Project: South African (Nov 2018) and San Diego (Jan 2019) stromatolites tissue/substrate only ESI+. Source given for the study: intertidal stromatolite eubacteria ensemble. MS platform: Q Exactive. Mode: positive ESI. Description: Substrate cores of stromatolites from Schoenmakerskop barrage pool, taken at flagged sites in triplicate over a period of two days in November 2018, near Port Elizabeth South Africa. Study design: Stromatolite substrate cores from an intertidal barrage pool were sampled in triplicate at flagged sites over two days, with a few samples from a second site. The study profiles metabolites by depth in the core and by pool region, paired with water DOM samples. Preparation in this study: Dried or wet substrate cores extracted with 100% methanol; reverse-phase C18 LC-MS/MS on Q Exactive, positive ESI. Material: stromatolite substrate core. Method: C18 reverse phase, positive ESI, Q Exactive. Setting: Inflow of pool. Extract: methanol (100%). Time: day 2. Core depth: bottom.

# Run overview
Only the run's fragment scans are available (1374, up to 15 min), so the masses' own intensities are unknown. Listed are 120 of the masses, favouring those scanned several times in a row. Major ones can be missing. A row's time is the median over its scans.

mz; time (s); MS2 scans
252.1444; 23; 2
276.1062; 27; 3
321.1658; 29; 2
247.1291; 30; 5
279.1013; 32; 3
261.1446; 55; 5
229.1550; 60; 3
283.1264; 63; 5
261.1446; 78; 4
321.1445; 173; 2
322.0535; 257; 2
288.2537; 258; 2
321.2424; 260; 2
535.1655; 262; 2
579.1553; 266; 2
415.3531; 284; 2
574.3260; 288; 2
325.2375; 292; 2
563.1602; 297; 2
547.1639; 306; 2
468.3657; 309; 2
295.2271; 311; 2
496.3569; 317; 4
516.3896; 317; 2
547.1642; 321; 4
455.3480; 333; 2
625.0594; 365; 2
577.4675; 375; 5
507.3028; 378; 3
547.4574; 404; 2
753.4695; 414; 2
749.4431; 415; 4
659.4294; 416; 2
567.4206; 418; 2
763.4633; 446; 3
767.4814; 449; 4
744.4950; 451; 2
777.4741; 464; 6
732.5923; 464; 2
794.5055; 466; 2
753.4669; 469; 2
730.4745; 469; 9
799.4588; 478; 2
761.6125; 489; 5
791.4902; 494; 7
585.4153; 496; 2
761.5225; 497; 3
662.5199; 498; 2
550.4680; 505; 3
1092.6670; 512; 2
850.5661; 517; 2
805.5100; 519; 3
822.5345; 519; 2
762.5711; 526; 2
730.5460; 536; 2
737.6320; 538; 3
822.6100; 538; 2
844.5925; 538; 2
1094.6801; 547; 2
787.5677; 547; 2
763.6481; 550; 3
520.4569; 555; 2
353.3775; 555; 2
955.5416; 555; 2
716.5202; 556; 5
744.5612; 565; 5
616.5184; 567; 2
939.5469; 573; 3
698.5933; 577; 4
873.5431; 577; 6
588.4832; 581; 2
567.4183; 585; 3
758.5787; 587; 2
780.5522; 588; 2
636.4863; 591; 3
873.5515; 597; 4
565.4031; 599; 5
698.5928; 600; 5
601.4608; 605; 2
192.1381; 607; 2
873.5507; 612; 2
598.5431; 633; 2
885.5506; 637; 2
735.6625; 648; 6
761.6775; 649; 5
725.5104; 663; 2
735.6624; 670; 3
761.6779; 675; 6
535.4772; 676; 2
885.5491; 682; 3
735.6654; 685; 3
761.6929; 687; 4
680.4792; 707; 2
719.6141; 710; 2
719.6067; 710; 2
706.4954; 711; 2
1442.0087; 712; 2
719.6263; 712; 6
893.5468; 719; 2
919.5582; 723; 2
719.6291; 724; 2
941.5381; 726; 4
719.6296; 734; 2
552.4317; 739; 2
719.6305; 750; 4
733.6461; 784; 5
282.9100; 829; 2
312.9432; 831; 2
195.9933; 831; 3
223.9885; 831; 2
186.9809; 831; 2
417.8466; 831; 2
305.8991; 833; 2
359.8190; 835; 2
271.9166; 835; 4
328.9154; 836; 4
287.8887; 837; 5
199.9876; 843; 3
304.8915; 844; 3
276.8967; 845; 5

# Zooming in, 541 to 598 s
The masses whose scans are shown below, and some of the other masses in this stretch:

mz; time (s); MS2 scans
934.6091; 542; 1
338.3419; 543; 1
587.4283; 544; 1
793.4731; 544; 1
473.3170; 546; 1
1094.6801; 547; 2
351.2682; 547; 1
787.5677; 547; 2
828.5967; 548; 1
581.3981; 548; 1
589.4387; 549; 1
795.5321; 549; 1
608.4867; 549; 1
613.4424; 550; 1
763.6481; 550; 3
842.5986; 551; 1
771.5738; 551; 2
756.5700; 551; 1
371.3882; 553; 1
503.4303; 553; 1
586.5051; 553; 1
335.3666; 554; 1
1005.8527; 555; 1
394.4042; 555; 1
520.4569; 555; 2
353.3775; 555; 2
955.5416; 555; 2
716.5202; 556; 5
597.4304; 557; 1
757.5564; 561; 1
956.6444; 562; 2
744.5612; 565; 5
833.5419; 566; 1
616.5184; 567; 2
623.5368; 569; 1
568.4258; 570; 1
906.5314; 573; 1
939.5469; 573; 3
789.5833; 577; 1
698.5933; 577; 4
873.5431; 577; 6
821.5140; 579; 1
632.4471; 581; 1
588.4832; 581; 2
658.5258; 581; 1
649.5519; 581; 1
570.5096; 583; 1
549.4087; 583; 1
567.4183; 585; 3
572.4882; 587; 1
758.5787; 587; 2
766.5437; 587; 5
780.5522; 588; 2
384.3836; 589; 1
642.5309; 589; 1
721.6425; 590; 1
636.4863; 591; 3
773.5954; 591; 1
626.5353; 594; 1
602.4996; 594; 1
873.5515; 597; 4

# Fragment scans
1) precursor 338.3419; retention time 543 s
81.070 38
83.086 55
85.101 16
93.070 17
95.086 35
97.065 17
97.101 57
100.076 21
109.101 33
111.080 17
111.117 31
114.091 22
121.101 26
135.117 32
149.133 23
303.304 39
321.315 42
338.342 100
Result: Assigned product ions: 321.315 C22H41O+, 303.304 C22H39+, 97.101 C7H13+, 83.086 C6H11+. Likely formula C22H43NO ([M+H]+, ion C22H44NO+). Class: Fatty Acyls.

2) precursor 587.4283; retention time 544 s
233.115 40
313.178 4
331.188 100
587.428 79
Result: Ranked ion formulas (unconfirmed): C34H60NaO6+, score 0.21.

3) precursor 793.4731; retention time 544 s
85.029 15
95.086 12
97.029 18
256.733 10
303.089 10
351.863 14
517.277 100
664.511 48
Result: Fragments: 97.029 C5H5O2+, 95.086 C7H11+, 85.029 C4H5O2+. Tentative composition C43H69O13+.

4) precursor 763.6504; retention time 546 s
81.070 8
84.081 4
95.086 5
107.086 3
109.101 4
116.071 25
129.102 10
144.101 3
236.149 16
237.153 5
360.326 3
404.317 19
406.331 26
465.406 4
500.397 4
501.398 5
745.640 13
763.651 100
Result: Mass differences fit H2O to 745.640. Small ions: 129.102 C6H13N2O+, 116.071 C5H10NO2+, 109.101 C8H13+, 95.086 C7H11+, 81.070 C6H9+.

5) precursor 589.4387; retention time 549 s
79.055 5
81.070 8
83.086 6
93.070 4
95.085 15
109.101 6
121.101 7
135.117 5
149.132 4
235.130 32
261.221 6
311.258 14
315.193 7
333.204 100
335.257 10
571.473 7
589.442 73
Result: Small ions: 121.101 C9H13+, 109.101 C8H13+, 95.085 C7H11+, 83.086 C6H11+, 81.070 C6H9+.

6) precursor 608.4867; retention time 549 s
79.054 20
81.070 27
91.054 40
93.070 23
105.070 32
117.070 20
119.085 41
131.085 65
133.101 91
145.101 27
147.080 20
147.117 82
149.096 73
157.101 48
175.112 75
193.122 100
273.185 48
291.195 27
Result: A weak lead: Cer 34:1;O5, C34H67NO6, [M+Na]+. Another ion of the same compound would help confirm this.

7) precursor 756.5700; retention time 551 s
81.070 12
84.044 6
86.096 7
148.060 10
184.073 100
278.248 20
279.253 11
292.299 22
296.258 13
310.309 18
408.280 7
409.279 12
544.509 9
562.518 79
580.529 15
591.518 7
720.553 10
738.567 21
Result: Small ions: 86.096 C5H12N+, 84.044 C4H6NO+, 81.070 C6H9+.

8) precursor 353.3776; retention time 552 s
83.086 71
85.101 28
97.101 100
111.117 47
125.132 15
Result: Fragments: 111.117 C8H15+, 97.101 C7H13+, 83.086 C6H11+. Composition C24H49O+; not identified further. Class: Fatty Acyls.

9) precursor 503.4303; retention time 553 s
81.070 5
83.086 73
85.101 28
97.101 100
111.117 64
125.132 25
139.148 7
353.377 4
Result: Composition C29H59O6+; not identified further. Another ion of the same compound would help confirm this.

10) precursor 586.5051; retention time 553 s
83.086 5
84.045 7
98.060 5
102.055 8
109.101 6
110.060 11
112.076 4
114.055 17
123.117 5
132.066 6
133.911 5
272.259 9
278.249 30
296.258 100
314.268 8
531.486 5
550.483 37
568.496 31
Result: Comes out with scan 6, and together they fit one molecule, C34H67NO6, as [M+Na]+ there and [M+H]+ here. Mass differences fit H2O to 568.496, 2 H2O to 550.483. Peaks explained: 550.483 C34H64NO4+, 296.258 C18H34NO2+. A weak lead: Cer 34:1;O5, C34H67NO6, [M+H]+.

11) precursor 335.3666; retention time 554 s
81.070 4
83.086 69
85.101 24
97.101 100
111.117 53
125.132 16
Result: Fragments: 97.101 C7H13+, 83.086 C6H11+. Tentative composition C24H47+.

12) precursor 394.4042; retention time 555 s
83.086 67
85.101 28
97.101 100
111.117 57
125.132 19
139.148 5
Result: Composition C26H52NO+; not identified further.

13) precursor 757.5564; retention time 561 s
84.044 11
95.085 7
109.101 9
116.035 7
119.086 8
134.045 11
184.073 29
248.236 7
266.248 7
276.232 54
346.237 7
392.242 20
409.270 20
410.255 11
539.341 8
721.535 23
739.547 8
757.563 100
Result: Mass differences fit H2O to 739.547, 2 H2O to 721.535. Small ions: 119.086 C9H11+, 116.035 C4H6NO3+, 109.101 C8H13+, 95.085 C7H11+, 84.044 C4H6NO+.

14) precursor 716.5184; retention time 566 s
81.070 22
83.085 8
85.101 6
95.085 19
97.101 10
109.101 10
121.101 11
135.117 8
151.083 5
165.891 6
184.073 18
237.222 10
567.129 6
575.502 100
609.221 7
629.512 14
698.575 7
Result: Composition C39H75NO8P+; not identified further. Class: Glycerophospholipids.

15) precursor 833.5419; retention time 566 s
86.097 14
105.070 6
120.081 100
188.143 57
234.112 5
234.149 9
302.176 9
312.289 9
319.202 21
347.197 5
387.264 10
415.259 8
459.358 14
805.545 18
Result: Likely formula C48H72N4O8 ([M+H]+, ion C48H73N4O8+). Class: Peptidomimetics.

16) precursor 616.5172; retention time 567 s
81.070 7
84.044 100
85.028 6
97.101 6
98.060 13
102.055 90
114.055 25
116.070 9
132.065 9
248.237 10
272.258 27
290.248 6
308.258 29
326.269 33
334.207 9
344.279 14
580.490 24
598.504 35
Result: Mass differences fit H2O to 598.504. Likely formula C35H69NO7 ([M+H]+, ion C35H70NO7+).

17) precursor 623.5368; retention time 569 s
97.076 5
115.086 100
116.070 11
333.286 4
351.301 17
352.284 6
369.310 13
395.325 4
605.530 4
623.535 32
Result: Likely formula C37H70N2O5 ([M+H]+, ion C37H71N2O5+). Class: Carboxylic acids and derivatives.

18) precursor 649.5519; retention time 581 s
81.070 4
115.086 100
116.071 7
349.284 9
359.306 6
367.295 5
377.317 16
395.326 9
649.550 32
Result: Likely formula C39H72N2O5 ([M+H]+, ion C39H73N2O5+). Class: Fatty Acyls.

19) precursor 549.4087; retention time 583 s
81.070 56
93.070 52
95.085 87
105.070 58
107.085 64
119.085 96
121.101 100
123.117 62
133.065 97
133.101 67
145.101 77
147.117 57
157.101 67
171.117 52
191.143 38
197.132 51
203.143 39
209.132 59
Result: Tentative composition C40H53O+.

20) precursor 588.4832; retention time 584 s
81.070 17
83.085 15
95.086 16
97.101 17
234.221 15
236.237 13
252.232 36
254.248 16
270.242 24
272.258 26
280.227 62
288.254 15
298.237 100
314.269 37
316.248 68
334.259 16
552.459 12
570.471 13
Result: Likely formula C33H65NO7 ([M+H]+, ion C33H66NO7+).

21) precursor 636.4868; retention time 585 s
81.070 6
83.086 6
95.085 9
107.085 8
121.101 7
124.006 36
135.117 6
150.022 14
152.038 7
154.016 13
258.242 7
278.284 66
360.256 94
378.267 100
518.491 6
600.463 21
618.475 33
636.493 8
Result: Peaks explained: 378.267 C19H40NO4S+, 360.256 C19H38NO3S+. Likely formula C34H69NO7S ([M+H]+, ion C34H70NO7S+).

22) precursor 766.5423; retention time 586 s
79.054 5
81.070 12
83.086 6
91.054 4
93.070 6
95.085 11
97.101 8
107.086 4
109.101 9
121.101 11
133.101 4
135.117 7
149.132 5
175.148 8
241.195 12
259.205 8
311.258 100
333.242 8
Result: Tentative composition C43H77NO8P+. A better scan would help confirm this.

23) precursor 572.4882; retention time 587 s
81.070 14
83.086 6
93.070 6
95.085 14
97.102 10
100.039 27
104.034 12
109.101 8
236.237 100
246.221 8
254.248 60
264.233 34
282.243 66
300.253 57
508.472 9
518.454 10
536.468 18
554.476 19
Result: Mass differences fit H2O to 554.476, 2 H2O to 536.468. A weak lead: Cer 33:1;O5, C33H65NO6, [M+H]+.

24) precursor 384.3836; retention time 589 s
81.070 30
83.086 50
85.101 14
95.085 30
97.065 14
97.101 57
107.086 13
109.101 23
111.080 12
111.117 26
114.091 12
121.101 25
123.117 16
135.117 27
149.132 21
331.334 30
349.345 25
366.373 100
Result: Peaks explained: 366.373 C24H48NO+, 97.101 C7H13+, 95.085 C7H11+, 83.086 C6H11+. Composition C24H50NO2+; not identified further. Class: Fatty Acyls.

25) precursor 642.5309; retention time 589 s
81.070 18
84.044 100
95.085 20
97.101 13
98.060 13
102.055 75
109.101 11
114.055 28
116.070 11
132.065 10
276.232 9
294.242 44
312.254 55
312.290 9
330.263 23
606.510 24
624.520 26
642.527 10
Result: Composition C37H72NO7+; not identified further.

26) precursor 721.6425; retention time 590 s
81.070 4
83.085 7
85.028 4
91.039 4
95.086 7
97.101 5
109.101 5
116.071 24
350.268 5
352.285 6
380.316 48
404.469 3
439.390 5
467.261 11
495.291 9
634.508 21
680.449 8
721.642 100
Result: Small ions: 116.071 C5H10NO2+, 109.101 C8H13+, 97.101 C7H13+, 95.086 C7H11+, 83.085 C6H11+.

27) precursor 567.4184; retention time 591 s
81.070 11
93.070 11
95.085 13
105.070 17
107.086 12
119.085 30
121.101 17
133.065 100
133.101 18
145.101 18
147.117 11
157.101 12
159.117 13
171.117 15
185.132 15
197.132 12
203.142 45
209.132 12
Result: Fragments: 203.142 C14H19O+, 133.065 C9H9O+. Likely formula C40H54O2 ([M+H]+, ion C40H55O2+). Class: Prenol lipids.
Possible structures for C40H54O2 [M+H]+ (probability):
  3'-Hydroxyechinenone, CC(C=CC=C(C)C=CC1=C(C)CC(O)CC1(C)C)=CC=CC=C(C)C=CC=C(C)C=CC1=C(C)C(=O)CCC1(C)C, p=17%
  4'-hydroxyechinenone, CC(C=CC=C(C)C=CC1=C(C)C(=O)CCC1(C)C)=CC=CC=C(C)C=CC=C(C)C=CC1=C(C)C(O)CCC1(C)C, p=10%
  CC(C=CC=C(C)C=CC1=C(C)C(=O)CCC1(C)C)=CC=CC=C(C)C=CC=C(C)C=CC1=C(C)CCC(O)C1(C)C, p=4%
  not listed, p=69%

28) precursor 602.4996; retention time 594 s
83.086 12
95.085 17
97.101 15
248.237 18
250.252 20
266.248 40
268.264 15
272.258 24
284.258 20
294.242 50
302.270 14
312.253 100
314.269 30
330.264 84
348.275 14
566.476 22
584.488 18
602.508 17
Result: Formula only (level 4): C34H67NO7, [M+H]+.

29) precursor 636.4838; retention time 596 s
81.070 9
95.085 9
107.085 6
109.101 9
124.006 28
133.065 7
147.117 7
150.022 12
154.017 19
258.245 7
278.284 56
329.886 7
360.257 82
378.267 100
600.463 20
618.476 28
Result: Mass differences fit 2 H2O to 600.463. Peaks explained: 378.267 C19H40NO4S+, 360.257 C19H38NO3S+, 278.284 C19H36N+. Likely formula C34H69NO7S ([M+H]+, ion C34H70NO7S+).

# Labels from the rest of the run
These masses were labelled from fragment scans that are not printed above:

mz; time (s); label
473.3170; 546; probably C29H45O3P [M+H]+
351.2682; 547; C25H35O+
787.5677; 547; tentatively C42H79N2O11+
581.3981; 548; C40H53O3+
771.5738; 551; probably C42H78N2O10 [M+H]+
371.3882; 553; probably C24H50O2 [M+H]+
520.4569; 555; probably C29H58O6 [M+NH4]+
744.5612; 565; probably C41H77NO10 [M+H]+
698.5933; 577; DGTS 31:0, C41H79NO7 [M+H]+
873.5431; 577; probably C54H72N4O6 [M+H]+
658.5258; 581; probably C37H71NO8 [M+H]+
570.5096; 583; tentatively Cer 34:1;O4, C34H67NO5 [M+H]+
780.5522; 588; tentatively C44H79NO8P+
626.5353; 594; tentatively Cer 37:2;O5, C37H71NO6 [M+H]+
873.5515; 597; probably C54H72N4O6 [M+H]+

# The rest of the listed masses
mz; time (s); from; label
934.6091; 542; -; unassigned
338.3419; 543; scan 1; probably C22H43NO [M+H]+
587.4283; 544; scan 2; unassigned
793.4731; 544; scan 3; tentatively C43H69O13+
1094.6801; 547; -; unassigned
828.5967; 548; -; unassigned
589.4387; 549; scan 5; unassigned
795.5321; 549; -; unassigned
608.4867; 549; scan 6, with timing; probably [M+Na]+ of the molecule that gives 586.5051 (tentatively Cer 34:1;O5)
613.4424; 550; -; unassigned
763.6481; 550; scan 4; unassigned
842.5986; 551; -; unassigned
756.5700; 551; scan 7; unassigned
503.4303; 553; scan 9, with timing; probably [M+H]+ of the molecule that gives 520.4569 (C29H58O6)
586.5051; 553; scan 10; tentatively Cer 34:1;O5, C34H67NO6 [M+H]+
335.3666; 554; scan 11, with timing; probably [M+H-2H2O]+ of the molecule that gives 371.3882 (C24H50O2)
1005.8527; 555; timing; probably [2M+H]+ of the molecule that gives 520.4569 (C29H58O6)
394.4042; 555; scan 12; C26H52NO+
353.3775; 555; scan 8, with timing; probably [M+H-H2O]+ of the molecule that gives 371.3882 (C24H50O2)
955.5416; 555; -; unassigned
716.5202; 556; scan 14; C39H75NO8P+
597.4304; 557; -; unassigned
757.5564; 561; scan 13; unassigned
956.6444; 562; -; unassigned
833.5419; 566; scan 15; probably C48H72N4O8 [M+H]+
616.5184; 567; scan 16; probably C35H69NO7 [M+H]+
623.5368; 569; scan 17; probably C37H70N2O5 [M+H]+
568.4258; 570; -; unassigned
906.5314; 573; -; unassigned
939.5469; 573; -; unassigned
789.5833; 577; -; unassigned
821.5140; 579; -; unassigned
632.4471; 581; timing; probably [M+2Na-H]+ of the molecule that gives 588.4832 (C33H65NO7)
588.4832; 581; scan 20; probably C33H65NO7 [M+H]+
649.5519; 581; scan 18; probably C39H72N2O5 [M+H]+
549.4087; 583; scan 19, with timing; probably [M+H-H2O]+ of the molecule that gives 567.4183 (C40H54O2)
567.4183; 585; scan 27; probably C40H54O2 [M+H]+
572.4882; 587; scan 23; tentatively Cer 33:1;O5, C33H65NO6 [M+H]+
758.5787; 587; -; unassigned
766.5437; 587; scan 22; tentatively C43H77NO8P+
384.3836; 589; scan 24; C24H50NO2+
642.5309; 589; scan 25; C37H72NO7+
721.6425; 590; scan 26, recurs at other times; unassigned (perhaps background, or a peak's tail)
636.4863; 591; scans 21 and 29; probably C34H69NO7S [M+H]+
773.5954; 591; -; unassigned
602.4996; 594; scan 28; probably C34H67NO7 [M+H]+

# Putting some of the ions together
- At 553 s, 3 masses probably come from one molecule, C24H50O2: 371.3882 [M+H]+, 353.3775 [M+H-H2O]+ and 335.3666 [M+H-2H2O]+.
- At 553 s, 2 masses probably come from one molecule, tentatively Cer 34:1;O5 (C34H67NO6): 586.5051 [M+H]+ and 608.4867 [M+Na]+.
- At 555 s, 3 masses probably come from one molecule, C29H58O6: 520.4569 [M+NH4]+, 503.4303 [M+H]+ and 1005.8527 [2M+H]+.
- At 581 s, 2 masses probably come from one molecule, C33H65NO7: 588.4832 [M+H]+ and 632.4471 [M+2Na-H]+.
- At 585 s, 2 masses probably come from one molecule, C40H54O2: 567.4183 [M+H]+ and 549.4087 [M+H-H2O]+.